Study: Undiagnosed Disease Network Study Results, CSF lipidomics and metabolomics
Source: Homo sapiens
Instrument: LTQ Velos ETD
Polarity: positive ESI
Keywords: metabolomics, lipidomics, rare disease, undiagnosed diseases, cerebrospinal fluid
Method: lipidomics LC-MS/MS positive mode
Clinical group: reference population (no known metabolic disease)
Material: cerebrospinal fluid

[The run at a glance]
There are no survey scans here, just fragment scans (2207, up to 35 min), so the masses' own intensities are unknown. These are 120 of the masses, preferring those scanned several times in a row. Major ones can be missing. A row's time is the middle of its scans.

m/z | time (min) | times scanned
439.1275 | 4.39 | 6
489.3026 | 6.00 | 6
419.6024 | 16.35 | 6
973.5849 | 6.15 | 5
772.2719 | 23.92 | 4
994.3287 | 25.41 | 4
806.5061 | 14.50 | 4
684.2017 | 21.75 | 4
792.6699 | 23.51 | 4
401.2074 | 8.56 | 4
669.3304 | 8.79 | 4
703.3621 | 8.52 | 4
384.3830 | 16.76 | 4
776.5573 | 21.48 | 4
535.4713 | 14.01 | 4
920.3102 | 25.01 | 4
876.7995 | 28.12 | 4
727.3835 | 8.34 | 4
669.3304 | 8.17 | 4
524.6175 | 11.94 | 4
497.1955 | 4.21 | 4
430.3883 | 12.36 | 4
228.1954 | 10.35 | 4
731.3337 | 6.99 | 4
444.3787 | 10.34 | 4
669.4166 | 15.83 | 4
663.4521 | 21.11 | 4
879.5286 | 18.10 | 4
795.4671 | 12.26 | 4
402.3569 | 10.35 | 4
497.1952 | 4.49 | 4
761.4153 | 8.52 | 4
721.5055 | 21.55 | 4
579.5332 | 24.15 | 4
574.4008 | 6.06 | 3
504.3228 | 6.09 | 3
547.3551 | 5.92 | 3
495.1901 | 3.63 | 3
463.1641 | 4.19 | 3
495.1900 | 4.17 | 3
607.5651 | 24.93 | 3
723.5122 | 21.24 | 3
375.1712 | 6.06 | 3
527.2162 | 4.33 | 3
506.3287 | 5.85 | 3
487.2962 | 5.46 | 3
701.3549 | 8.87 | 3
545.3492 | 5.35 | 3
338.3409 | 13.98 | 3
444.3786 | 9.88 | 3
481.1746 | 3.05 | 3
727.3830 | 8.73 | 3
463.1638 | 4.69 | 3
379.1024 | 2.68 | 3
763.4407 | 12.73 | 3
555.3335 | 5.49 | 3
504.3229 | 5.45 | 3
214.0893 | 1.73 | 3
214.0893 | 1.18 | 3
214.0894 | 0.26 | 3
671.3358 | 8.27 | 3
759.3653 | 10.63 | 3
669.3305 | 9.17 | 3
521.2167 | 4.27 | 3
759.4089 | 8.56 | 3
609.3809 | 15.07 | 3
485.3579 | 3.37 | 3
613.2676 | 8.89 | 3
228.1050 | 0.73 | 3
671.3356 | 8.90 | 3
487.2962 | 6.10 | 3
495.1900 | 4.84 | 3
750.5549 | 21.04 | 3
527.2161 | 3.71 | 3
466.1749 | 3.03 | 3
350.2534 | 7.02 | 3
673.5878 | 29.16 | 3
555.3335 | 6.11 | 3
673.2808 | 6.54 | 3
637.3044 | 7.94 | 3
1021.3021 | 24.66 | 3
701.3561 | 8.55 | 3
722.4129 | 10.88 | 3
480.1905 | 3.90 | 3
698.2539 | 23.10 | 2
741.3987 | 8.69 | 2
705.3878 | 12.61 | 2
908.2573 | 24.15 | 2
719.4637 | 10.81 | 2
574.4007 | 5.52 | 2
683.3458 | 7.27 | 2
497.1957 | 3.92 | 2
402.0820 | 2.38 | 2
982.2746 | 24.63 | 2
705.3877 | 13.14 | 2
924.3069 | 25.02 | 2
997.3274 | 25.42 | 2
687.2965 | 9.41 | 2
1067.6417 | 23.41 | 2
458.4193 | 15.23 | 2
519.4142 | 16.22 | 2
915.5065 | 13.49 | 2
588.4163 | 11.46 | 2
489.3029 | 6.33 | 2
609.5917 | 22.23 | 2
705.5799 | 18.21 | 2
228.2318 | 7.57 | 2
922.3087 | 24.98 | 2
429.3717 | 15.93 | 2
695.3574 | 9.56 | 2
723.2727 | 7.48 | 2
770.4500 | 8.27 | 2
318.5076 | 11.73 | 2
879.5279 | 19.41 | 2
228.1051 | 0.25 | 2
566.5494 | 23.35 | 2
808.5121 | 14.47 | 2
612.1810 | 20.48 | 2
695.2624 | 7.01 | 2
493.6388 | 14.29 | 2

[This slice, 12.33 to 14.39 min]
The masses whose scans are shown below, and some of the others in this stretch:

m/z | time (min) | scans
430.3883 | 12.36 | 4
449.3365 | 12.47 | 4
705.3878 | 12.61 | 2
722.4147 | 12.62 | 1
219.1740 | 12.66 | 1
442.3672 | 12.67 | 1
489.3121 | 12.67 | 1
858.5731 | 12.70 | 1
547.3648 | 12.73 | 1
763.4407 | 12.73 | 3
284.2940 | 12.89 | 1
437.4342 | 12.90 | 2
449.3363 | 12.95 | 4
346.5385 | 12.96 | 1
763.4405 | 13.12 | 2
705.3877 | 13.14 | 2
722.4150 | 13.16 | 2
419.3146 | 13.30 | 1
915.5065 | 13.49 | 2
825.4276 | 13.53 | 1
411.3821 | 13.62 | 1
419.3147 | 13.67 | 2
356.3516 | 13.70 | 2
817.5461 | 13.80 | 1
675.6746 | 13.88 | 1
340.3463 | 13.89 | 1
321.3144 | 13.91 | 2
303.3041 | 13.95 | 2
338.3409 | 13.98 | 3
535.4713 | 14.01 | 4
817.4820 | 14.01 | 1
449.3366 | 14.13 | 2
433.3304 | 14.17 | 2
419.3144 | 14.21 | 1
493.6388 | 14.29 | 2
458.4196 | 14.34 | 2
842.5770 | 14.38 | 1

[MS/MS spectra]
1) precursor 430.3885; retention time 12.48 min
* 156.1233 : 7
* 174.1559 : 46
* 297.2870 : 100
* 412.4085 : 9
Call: Ion formula C25H52NO4+; adduct and structure open. This scan alone may not settle the call.

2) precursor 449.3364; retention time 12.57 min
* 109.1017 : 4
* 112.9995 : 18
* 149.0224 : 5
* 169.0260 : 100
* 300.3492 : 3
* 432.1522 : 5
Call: Best ion formula, uncertain: C26H45N2O4+. This scan alone may not settle the call.

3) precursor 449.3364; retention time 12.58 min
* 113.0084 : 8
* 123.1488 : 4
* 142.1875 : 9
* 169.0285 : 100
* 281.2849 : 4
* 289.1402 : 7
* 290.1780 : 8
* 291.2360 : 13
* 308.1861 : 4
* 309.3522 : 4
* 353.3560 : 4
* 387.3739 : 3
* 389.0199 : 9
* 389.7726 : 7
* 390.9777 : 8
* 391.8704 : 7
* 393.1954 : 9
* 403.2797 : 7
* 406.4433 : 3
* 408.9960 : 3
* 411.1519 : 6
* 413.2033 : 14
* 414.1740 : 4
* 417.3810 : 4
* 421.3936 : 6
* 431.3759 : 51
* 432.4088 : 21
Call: Best ion formula, uncertain: C26H45N2O4+. (p = 0.83).
Peak assignments:
- 308.1861 C17H26NO4+ loss of C9H19N

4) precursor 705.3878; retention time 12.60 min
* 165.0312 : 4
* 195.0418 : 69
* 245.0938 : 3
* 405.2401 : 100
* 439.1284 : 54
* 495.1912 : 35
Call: Candidate ion formulas, none certain: C35H63O10P2+ 0.31; C40H59NaO7P+ 0.12.

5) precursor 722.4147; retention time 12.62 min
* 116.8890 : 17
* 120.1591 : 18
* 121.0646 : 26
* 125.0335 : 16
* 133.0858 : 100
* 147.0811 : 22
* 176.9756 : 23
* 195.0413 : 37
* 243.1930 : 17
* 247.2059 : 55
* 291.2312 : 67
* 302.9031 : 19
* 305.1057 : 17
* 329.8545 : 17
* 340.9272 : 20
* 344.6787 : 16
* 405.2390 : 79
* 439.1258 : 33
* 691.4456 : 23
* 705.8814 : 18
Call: By mass alone: 133.0858 C6H13O3+, 121.0646 C8H9O+. Commonly read as 133.0858 (polyethylene glycol unit), though other structures fit.

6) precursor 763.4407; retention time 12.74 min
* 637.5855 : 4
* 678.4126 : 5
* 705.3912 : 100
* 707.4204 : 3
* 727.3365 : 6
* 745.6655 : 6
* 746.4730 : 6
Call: Best ion formula, uncertain: C46H59N4O6+. (p = 0.59). Likely class: Ibogan-type alkaloids.
Peak assignments:
- 705.3912 C44H53N2O6+ loss of C2H6N2

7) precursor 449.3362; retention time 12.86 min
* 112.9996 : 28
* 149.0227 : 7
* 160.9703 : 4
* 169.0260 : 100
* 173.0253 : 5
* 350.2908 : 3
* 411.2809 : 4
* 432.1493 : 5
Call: Best ion formula, uncertain: C26H45N2O4+. This scan alone may not settle the call.

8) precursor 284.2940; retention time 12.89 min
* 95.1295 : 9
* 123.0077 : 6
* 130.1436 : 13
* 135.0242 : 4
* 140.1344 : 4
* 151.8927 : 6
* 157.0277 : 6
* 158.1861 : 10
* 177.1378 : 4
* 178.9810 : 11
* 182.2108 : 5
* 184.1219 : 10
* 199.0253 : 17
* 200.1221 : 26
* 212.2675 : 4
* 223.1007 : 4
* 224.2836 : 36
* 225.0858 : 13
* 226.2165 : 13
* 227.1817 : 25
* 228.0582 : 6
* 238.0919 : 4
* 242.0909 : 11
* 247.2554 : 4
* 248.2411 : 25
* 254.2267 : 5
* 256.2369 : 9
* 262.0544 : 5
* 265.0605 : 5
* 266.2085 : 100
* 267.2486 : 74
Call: Best ion formula, uncertain: C18H38NO+.

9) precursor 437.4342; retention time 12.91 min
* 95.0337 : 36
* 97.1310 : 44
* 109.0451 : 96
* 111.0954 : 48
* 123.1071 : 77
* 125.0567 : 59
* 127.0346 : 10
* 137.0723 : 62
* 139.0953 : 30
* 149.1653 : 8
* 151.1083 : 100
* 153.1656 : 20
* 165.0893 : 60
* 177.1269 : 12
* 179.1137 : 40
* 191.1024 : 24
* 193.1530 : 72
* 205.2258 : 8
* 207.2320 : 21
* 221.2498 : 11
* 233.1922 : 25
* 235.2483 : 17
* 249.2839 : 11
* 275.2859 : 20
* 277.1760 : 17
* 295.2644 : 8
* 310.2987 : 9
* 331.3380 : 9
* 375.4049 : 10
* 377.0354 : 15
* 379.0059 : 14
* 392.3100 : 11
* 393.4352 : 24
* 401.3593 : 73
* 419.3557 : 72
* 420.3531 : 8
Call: Ion formula C29H57O2+; adduct and structure open. This scan alone may not settle the call. Some main peaks are unassigned, so the spectrum may be mixed.

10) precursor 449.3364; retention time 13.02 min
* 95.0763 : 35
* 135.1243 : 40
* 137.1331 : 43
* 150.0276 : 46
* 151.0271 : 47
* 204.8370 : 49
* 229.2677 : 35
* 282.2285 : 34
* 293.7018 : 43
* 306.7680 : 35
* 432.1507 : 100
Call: Best ion formula, uncertain: C26H45N2O4+. This scan alone may not settle the call.

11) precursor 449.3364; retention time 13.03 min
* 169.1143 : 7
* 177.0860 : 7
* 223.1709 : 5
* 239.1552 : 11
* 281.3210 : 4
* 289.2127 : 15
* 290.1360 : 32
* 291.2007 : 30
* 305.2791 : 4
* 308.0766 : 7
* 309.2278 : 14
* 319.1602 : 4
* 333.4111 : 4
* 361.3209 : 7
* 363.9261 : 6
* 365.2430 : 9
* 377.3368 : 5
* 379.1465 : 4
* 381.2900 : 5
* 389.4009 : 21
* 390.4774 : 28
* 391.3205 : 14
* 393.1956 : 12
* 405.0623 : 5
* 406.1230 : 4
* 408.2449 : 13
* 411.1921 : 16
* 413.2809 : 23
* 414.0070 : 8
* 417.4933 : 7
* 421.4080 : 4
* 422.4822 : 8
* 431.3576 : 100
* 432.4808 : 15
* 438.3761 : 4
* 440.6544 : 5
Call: Best ion formula, uncertain: C26H45N2O4+. This scan alone may not settle the call. Some main peaks are unassigned, so the spectrum may be mixed.

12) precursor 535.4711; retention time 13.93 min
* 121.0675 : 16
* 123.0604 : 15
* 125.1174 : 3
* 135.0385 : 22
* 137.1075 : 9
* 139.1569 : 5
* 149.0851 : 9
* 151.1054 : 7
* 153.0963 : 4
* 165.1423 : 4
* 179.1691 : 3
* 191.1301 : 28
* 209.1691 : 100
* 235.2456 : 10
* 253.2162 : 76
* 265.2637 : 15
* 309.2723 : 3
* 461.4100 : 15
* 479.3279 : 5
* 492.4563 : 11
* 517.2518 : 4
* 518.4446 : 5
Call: Ion formula C34H63O4+; adduct and structure open. This scan alone may not settle the call.

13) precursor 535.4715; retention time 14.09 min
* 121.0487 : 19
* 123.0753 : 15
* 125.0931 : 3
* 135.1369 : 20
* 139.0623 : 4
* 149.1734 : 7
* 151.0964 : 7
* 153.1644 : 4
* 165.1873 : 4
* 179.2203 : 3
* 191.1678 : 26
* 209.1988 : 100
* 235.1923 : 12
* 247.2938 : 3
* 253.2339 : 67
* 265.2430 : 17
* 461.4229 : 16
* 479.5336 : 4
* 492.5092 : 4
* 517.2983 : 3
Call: Ion formula C34H63O4+; adduct and structure open. This scan alone may not settle the call.

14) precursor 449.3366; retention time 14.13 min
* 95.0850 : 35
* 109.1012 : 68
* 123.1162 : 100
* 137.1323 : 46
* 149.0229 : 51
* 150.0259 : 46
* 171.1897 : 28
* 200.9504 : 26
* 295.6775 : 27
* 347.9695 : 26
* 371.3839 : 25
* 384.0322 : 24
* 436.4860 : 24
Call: Best ion formula, uncertain: C26H45N2O4+. (p = 0.79).
Peak assignments:
- 95.0850 C7H11+
- 109.1012 C8H13+
- 123.1162 C9H15+
- 137.1323 C10H17+
- 149.0229 C8H5O3+

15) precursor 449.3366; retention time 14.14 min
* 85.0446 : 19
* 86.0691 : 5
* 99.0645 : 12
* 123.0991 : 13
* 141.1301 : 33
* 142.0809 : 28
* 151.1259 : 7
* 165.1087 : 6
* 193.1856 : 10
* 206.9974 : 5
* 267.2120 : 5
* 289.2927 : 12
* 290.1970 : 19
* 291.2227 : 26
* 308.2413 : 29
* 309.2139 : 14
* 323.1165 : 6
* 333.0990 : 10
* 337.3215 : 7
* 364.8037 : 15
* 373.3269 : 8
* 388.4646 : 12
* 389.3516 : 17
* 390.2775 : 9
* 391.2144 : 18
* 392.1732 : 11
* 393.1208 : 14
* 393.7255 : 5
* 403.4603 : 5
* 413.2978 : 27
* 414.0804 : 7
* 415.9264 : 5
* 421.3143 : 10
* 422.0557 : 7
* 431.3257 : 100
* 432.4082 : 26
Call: Best ion formula, uncertain: C26H45N2O4+. Some main peaks are unassigned, so the spectrum may be mixed.

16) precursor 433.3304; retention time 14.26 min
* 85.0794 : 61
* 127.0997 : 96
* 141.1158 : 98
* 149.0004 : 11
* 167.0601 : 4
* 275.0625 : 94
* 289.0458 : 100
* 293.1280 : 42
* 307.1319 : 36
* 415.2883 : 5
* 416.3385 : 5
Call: Best ion formula, uncertain: C27H45O4+. This scan alone may not settle the call. Some main peaks are unassigned, so the spectrum may be mixed.

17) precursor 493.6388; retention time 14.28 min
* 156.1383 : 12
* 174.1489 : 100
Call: By mass alone: 174.1489 C9H20NO2+, 156.1383 C9H18NO+.

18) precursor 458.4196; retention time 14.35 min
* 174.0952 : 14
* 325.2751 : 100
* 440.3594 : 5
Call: Ion formula C27H56NO4+; adduct and structure open. This scan alone may not settle the call. Some main peaks are unassigned, so the spectrum may be mixed.

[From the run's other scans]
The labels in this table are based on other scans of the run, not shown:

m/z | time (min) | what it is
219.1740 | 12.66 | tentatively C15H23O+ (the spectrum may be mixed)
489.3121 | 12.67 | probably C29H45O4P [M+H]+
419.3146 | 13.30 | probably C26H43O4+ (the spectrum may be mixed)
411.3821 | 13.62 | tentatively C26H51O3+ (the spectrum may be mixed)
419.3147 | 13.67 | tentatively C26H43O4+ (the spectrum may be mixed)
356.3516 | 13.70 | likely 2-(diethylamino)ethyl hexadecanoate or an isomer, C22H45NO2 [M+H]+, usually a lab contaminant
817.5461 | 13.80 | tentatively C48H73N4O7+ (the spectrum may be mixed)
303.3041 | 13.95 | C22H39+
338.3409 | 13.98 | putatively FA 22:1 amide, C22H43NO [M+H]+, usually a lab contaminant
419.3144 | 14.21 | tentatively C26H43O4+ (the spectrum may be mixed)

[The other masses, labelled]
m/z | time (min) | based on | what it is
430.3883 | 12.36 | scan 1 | probably C25H52NO4+
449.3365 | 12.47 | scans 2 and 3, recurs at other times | tentatively C26H45N2O4+ (perhaps background, or a peak's tail)
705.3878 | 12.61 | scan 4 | not assigned
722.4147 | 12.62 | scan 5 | not assigned
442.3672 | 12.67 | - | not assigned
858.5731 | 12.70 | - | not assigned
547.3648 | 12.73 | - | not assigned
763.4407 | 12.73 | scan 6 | tentatively C46H59N4O6+
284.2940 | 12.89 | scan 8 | tentatively C18H38NO+
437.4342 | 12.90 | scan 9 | probably C29H57O2+ (the spectrum may be mixed)
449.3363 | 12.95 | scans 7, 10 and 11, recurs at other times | tentatively C26H45N2O4+ (perhaps background, or a peak's tail)
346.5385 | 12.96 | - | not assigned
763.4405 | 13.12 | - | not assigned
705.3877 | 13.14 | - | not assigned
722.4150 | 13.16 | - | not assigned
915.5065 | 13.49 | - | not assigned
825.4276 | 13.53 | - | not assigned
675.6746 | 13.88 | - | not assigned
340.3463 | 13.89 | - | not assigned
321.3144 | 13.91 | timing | probably [M+H-NH3]+ of the molecule that gives 338.3409 (putatively FA 22:1 amide), usually a lab contaminant
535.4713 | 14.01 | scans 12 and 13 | probably C34H63O4+
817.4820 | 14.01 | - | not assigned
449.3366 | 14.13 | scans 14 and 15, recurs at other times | tentatively C26H45N2O4+ (perhaps background, or a peak's tail)
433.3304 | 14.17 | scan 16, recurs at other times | tentatively C27H45O4+ (the spectrum may be mixed) (perhaps background, or a peak's tail)
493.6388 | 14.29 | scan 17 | not assigned
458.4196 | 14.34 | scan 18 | probably C27H56NO4+ (the spectrum may be mixed)
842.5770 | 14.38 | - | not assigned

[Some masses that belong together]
- At 13.98 min, 2 masses probably come from one molecule, putatively FA 22:1 amide (C22H43NO), usually a lab contaminant: 338.3409 [M+H]+ and 321.3144 [M+H-NH3]+.